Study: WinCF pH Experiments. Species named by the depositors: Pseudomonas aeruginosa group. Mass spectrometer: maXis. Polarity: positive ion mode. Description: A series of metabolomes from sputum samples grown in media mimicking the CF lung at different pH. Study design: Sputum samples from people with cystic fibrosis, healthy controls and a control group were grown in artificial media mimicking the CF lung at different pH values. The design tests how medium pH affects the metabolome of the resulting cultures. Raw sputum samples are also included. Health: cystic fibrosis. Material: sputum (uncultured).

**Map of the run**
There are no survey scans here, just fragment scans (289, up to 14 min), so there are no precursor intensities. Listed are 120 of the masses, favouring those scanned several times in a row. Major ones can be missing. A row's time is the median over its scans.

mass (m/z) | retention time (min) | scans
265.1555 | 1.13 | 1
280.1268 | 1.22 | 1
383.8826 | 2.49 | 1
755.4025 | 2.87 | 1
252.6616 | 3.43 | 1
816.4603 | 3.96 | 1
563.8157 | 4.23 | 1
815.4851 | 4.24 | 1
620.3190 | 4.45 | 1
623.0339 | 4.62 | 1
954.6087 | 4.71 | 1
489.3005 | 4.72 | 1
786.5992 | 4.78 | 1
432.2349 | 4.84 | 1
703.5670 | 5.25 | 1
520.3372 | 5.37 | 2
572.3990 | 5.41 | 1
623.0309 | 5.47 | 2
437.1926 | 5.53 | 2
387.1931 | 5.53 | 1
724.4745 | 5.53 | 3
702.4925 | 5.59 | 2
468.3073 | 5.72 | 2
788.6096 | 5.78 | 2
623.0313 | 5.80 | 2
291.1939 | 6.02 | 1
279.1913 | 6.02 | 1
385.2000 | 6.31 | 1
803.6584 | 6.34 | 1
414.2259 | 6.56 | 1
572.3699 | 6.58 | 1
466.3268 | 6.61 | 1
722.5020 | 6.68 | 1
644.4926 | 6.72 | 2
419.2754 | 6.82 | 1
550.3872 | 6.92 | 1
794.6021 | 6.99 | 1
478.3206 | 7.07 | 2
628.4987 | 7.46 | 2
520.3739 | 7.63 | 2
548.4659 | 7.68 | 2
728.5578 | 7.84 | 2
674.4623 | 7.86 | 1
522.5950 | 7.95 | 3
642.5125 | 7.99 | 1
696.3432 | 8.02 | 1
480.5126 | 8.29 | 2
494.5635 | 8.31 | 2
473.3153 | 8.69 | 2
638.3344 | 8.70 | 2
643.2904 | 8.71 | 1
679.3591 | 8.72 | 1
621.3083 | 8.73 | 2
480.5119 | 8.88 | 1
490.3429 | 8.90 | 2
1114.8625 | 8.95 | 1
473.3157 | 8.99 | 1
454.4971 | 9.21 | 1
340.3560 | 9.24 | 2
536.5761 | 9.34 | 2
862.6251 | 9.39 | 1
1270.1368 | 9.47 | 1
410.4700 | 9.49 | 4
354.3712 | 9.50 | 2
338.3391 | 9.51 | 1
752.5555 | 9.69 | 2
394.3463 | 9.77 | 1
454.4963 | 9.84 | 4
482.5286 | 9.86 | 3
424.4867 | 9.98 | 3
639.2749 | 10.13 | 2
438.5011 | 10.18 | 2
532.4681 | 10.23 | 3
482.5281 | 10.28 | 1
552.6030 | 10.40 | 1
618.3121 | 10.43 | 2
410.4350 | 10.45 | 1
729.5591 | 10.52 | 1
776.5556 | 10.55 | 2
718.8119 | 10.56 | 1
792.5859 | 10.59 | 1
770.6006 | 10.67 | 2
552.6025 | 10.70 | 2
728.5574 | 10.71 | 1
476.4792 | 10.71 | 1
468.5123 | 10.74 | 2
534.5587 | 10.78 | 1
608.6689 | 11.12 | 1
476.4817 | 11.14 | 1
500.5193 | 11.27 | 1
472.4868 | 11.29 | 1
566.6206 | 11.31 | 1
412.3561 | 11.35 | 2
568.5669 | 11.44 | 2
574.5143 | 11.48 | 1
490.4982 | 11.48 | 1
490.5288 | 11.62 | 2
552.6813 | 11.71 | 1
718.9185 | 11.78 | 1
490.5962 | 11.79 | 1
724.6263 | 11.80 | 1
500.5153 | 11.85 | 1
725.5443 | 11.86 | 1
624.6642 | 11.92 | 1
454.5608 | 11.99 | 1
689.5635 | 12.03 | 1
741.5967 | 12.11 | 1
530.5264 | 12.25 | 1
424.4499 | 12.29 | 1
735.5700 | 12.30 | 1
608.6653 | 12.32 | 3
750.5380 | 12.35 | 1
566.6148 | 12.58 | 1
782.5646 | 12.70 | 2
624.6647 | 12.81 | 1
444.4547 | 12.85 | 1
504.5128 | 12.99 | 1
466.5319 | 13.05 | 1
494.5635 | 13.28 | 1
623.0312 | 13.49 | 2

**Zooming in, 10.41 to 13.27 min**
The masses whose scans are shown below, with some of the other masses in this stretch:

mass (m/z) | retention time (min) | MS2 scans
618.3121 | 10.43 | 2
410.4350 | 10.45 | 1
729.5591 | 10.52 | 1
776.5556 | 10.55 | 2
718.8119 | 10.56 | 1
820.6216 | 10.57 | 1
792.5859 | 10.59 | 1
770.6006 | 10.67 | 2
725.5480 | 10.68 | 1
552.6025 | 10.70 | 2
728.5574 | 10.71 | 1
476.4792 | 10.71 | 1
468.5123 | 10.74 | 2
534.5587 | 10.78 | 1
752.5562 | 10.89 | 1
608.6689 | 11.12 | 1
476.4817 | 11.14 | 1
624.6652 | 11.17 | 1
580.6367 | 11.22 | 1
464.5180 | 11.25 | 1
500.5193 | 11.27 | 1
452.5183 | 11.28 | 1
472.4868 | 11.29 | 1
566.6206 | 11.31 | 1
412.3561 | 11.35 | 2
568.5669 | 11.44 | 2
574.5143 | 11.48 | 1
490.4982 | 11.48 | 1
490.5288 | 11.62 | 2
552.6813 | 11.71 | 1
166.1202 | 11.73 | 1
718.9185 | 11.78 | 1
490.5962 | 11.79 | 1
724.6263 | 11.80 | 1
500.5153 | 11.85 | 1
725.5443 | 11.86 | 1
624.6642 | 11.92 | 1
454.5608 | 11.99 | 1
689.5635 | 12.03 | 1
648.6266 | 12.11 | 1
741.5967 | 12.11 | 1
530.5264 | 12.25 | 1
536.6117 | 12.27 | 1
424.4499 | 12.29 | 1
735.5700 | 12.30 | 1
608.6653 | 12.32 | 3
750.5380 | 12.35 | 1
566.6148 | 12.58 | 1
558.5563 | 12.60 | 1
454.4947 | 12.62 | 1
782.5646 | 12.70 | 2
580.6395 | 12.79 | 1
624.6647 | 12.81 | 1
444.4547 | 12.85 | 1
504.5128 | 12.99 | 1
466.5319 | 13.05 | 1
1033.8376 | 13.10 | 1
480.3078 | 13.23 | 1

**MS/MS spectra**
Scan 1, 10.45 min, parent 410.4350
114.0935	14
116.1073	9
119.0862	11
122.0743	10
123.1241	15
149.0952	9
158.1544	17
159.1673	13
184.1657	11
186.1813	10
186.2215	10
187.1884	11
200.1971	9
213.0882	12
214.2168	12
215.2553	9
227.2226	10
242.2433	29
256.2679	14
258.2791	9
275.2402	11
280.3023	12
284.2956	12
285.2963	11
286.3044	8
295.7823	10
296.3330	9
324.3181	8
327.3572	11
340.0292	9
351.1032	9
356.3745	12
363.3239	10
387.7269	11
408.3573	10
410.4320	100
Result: Low-mass fragments fit 158.1544 C9H20NO+, 119.0862 C9H11+, 116.1073 C6H14NO+. No formula scored well. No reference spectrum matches.

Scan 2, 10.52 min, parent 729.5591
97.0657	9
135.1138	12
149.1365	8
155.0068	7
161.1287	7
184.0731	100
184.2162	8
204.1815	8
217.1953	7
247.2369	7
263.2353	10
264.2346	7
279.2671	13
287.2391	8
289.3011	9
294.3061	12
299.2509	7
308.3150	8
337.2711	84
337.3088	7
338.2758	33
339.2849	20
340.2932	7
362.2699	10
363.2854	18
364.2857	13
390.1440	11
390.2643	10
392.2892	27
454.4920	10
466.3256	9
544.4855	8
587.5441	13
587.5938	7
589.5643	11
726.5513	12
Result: Best ion formula, uncertain: C41H79NO7P+. The selected precursor is its M+1 isotope peak.

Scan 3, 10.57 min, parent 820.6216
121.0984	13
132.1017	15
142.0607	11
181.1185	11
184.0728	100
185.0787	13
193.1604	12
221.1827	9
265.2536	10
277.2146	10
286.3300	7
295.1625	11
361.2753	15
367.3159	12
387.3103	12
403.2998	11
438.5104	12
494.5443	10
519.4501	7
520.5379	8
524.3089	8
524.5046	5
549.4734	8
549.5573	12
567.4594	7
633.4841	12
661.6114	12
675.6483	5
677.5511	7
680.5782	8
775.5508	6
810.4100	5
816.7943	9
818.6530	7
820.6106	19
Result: ether phosphatidylcholine; PC O-40:6; C48H86NO7P; [M+H]+.
Peaks: m/z 132.1017 C6H14NO2+; m/z 265.2536 C18H33O+; m/z 277.2146 C18H29O2+; m/z 403.2998 C29H39O+; m/z 519.4501 C30H64O4P+; m/z 524.5046 C33H66NO3+; m/z 549.5573 C37H73O2+; m/z 633.4841 C35H70O7P+; m/z 661.6114 C43H81O4+

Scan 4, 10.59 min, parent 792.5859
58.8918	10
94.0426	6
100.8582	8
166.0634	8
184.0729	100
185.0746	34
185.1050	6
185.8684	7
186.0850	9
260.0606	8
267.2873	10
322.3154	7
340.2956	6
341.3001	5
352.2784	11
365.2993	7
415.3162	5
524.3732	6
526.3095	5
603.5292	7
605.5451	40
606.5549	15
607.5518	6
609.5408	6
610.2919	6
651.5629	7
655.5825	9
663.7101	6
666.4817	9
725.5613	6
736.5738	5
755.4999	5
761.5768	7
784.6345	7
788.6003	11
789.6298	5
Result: Precursor ion composition C46H83NO7P+; no structure assigned.
Peaks: m/z 166.0634 C5H13NO3P+; m/z 524.3732 C26H55NO7P+; m/z 606.5549 C35H77NO4P+; m/z 666.4817 C38H69NO6P+

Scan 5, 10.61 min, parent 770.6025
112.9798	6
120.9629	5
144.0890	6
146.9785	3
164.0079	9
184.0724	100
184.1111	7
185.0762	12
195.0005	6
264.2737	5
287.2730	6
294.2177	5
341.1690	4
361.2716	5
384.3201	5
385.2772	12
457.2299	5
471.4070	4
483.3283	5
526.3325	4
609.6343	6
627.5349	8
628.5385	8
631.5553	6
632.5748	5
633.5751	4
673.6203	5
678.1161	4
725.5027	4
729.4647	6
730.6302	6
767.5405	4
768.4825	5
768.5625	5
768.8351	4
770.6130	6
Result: Likely the lipid PC O-36:3 (C44H84NO7P, [M+H]+).
Peaks: m/z 184.1111 C13H14N+; m/z 287.2730 C21H35+; m/z 294.2177 C14H33NO3P+; m/z 361.2716 C23H37O3+; m/z 385.2772 C28H35N+•; m/z 627.5349 C41H71O4+; m/z 628.5385 C37H75NO4P+; m/z 632.5748 C37H79NO4P+; m/z 770.6130 C44H85NO7P+ (precursor)

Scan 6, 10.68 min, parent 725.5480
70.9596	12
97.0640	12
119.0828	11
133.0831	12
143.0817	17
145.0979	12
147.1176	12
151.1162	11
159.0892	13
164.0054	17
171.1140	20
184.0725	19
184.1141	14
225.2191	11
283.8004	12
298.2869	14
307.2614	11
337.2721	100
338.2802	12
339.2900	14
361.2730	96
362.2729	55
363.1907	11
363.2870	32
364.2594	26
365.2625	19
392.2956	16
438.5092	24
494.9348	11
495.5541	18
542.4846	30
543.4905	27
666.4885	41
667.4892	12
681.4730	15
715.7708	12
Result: Best ion formula, uncertain: C40H79NaO7P+. This ion alone may not settle the call.
Peaks: m/z 97.0640 C6H9O+; m/z 147.1176 C11H15+; m/z 339.2900 C21H39O3+

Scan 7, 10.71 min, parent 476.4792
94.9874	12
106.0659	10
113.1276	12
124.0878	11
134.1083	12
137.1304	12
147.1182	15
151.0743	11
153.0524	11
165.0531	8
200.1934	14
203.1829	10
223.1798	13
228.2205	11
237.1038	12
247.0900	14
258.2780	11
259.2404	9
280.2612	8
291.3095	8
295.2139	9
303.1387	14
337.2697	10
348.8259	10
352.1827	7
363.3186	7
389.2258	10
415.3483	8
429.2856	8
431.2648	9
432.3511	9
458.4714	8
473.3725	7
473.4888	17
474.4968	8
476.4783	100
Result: Best ion formula, uncertain: C30H63NNaO+. This ion alone may not settle the call.

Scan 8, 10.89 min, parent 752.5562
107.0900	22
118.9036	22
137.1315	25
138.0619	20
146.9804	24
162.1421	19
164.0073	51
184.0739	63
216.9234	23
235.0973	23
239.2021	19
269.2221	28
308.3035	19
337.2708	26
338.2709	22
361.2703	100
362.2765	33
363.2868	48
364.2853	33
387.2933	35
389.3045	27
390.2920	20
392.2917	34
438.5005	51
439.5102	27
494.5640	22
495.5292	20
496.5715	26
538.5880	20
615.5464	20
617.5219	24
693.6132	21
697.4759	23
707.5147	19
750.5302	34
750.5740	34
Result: Best ion formula, uncertain: C43H79NO7P+.

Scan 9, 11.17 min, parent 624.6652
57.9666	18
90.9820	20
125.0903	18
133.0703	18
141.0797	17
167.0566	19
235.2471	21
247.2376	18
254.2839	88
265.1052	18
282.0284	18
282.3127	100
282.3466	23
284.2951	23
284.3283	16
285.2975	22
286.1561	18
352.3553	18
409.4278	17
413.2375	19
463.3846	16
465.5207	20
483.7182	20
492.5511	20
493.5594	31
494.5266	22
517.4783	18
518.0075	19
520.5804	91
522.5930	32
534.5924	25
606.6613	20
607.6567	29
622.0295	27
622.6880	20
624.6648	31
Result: Best ion formula, uncertain: C41H86NO2+. Much of the strong signal is not assigned to this ion.

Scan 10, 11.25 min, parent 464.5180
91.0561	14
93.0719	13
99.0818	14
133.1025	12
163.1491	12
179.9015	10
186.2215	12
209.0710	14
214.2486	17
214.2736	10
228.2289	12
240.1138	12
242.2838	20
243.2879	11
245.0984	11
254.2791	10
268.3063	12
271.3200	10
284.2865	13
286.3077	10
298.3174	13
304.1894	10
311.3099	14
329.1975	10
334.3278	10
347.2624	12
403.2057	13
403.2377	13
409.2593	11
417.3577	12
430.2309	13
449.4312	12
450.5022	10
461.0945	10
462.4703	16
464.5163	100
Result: Best ion formula, uncertain: C32H66N+. This ion alone may not settle the call. Much of the strong signal is not assigned to this ion.

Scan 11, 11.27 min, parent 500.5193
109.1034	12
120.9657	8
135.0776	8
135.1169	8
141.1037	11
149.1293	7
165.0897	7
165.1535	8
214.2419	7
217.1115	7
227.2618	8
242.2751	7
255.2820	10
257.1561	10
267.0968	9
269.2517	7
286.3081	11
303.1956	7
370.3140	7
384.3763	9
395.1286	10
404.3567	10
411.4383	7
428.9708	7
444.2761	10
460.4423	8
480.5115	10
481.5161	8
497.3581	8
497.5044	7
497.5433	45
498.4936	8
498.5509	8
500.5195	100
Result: Losses from the precursor: HF to 480.5115. Low-mass fragments fit 135.1169 C10H15+. No formula scored well. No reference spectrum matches.

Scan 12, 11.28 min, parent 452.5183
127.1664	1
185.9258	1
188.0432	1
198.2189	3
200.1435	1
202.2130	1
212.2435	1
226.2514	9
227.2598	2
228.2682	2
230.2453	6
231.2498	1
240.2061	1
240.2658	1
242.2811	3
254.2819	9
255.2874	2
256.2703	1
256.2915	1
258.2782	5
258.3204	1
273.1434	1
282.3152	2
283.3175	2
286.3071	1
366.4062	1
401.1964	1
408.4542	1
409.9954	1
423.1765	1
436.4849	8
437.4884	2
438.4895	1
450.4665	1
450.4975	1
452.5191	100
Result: Best ion formula, uncertain: C31H66N+.

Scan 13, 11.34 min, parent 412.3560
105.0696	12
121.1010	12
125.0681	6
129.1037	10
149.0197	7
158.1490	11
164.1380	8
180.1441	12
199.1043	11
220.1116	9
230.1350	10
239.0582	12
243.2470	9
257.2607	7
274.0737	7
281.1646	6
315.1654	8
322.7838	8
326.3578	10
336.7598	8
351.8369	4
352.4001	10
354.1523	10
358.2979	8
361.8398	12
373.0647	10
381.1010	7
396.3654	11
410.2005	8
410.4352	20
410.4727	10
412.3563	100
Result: Low-mass fragments fit 121.1010 C9H13+, 105.0696 C8H9+. No formula scored well. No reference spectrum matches.

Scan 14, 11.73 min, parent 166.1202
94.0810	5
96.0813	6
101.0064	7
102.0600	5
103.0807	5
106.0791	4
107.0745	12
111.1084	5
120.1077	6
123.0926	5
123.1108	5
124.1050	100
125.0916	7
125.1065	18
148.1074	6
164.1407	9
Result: Low-mass fragments fit 96.0813 C6H10N+. No formula scored well. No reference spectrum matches.

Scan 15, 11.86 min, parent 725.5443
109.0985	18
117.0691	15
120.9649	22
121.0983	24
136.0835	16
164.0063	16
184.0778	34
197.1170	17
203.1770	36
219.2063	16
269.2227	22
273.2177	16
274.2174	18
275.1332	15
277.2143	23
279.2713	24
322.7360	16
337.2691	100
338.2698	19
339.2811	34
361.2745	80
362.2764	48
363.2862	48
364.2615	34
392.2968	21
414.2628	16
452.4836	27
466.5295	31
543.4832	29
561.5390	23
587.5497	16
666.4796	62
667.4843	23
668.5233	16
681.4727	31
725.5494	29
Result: Best ion formula, uncertain: C40H79NaO7P+. This ion alone may not settle the call.
Peaks: m/z 117.0691 C9H9+; m/z 197.1170 C11H17O3+; m/z 273.2177 C17H30NaO+; m/z 337.2691 C19H38NaO3+; m/z 361.2745 C23H37O3+; m/z 363.2862 C21H40NaO3+; m/z 364.2615 C22H36O4+•; m/z 587.5497 C36H76O3P+; m/z 725.5494 C40H79NaO7P+ (precursor)

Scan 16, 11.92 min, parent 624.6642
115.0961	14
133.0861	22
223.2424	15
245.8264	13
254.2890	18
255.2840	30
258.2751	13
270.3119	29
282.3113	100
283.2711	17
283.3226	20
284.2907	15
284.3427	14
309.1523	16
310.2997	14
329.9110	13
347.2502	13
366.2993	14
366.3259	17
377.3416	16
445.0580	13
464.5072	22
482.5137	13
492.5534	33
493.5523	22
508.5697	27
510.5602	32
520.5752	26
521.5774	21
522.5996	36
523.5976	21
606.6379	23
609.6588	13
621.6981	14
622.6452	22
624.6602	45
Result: Best ion formula, uncertain: C41H86NO2+. Much of the strong signal is not assigned to this ion.

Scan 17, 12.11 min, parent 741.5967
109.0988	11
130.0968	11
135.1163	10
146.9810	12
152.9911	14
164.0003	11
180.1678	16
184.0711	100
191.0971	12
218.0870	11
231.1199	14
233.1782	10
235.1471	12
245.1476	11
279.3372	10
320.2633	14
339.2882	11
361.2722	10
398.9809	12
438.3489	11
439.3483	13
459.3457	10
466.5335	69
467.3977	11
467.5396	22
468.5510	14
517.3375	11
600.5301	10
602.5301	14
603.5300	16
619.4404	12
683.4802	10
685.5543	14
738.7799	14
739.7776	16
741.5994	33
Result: Low-mass fragments fit 135.1163 C10H15+, 130.0968 C5H12N3O+. No formula scored well. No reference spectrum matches.

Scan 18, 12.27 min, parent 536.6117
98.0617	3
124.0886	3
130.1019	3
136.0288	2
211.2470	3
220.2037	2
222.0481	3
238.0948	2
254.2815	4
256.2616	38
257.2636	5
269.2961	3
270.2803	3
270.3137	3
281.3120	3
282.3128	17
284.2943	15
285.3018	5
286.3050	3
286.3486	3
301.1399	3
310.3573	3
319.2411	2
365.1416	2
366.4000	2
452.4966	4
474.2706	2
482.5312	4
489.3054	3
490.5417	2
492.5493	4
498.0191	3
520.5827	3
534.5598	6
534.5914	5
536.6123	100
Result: Best ion formula, uncertain: C37H78N+. This scan alone may not settle the call.

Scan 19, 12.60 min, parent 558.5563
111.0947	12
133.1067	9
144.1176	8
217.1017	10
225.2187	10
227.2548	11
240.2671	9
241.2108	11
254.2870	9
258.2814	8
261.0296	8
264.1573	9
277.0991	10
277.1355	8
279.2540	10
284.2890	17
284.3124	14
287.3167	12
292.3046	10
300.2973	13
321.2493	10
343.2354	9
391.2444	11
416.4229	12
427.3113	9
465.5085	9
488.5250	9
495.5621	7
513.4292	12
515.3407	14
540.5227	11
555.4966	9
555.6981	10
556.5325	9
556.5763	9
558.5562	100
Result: Best ion formula, uncertain: C36H73NNaO+. This ion alone may not settle the call.

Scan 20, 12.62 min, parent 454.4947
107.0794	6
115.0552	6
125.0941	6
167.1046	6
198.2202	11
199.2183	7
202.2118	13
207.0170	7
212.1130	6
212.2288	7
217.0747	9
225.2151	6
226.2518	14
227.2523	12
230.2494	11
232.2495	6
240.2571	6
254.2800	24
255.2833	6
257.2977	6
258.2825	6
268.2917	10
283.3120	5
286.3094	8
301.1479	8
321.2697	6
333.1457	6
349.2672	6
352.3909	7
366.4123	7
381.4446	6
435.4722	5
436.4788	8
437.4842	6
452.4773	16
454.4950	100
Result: Best ion formula, uncertain: C30H64NO+. This scan alone may not settle the call.

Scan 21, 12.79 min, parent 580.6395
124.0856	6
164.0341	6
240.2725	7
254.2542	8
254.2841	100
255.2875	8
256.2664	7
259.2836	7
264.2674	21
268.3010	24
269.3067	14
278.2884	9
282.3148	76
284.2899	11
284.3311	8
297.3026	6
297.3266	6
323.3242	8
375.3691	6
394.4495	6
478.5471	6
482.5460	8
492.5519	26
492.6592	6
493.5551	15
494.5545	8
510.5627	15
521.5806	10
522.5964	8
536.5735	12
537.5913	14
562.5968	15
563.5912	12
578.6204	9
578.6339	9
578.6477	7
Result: Best ion formula, uncertain: C39H82NO+.
Peaks: m/z 254.2841 C17H36N+; m/z 268.3010 C18H38N+; m/z 282.3148 C19H40N+; m/z 284.3311 C19H42N+; m/z 492.5519 C34H70N+ (C5H12O lost); m/z 510.5627 C34H72NO+ (C5H10 lost); m/z 522.5964 C36H76N+ (C3H6O lost); m/z 536.5735 C36H74NO+ (C3H8 lost)

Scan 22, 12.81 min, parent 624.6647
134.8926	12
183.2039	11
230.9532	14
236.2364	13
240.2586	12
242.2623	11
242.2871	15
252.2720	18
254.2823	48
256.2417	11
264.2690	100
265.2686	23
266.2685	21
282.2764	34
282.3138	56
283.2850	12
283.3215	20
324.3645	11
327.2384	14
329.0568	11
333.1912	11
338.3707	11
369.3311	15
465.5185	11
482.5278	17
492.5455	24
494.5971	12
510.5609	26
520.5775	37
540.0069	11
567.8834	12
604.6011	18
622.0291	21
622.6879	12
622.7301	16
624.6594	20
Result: Best ion formula, uncertain: C41H86NO2+.

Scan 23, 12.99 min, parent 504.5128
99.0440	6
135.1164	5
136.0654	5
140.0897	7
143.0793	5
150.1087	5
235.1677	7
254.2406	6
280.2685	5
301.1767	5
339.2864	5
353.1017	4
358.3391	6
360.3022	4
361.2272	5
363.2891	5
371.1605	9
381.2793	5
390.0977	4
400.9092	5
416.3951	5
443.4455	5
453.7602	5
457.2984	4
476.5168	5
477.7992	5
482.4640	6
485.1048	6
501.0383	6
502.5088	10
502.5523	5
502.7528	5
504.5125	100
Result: Best ion formula, uncertain: C32H67NNaO+. This ion alone may not settle the call.

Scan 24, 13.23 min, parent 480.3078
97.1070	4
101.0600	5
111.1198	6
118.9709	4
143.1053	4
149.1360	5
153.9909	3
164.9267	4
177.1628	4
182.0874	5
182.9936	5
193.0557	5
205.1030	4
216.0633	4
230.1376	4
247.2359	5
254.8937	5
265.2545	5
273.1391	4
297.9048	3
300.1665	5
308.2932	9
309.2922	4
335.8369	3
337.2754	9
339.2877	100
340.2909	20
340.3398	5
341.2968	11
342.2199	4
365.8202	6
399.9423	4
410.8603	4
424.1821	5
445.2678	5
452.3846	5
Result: [M+H]+ of LPE 18:1, C23H46NO7P (rule-based lipid annotation). The chain is known only by its carbons and double bonds.
Peaks: m/z 101.0600 C5H9O2+; m/z 216.0633 C5H15NO6P+; m/z 230.1376 C11H20NO4+; m/z 308.2932 C20H38NO+; m/z 337.2754 C21H37O3+; m/z 339.2877 C21H39O3+

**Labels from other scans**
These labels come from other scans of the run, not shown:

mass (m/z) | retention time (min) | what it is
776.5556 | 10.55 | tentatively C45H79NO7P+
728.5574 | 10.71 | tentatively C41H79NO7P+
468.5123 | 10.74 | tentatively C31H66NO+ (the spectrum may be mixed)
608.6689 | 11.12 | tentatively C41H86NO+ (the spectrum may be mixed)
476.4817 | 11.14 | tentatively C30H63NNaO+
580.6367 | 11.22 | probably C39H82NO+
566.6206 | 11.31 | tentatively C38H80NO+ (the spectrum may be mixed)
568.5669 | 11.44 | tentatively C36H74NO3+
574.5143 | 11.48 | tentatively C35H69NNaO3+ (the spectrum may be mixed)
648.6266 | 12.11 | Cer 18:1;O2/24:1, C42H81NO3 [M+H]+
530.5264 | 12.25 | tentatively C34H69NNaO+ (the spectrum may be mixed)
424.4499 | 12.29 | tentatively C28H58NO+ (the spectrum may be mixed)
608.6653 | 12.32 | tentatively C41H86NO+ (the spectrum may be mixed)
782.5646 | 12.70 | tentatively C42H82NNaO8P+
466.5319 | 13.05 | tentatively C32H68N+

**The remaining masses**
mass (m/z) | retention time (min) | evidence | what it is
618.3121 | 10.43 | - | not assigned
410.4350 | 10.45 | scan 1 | not assigned
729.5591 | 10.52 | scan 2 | perhaps an isotope peak of C41H79NO7P+
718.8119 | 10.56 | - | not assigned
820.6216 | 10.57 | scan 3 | PC O-40:6, C48H86NO7P [M+H]+
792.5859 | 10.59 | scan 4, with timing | C46H83NO7P+, though it may just be [M+Na]+ of the molecule that gives 770.6006 (likely PC O-36:3)
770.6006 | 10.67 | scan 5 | likely PC O-36:3, C44H84NO7P [M+H]+
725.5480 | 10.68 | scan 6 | tentatively C40H79NaO7P+
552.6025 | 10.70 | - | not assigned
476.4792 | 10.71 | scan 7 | tentatively C30H63NNaO+
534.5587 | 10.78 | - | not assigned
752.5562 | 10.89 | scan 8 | tentatively C43H79NO7P+
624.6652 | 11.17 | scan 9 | tentatively C41H86NO2+ (the spectrum may be mixed)
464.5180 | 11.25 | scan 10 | tentatively C32H66N+ (the spectrum may be mixed)
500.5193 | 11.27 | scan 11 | not assigned
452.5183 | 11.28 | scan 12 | tentatively C31H66N+
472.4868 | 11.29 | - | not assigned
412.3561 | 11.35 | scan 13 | not assigned
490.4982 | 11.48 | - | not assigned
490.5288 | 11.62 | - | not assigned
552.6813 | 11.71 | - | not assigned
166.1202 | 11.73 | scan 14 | not assigned
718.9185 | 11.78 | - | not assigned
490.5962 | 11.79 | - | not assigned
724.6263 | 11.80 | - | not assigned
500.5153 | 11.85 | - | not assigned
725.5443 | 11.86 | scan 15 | tentatively C40H79NaO7P+
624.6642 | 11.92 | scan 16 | tentatively C41H86NO2+ (the spectrum may be mixed)
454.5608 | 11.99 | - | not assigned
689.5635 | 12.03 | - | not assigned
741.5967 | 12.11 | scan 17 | not assigned
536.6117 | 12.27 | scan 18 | tentatively C37H78N+
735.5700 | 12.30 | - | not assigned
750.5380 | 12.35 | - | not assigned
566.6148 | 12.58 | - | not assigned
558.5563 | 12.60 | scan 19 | tentatively C36H73NNaO+
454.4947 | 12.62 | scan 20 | tentatively C30H64NO+
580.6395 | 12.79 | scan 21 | tentatively C39H82NO+
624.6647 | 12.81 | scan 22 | tentatively C41H86NO2+
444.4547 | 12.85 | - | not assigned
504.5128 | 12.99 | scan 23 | tentatively C32H67NNaO+
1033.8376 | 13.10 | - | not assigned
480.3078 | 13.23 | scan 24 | LPE 18:1, C23H46NO7P [M+H]+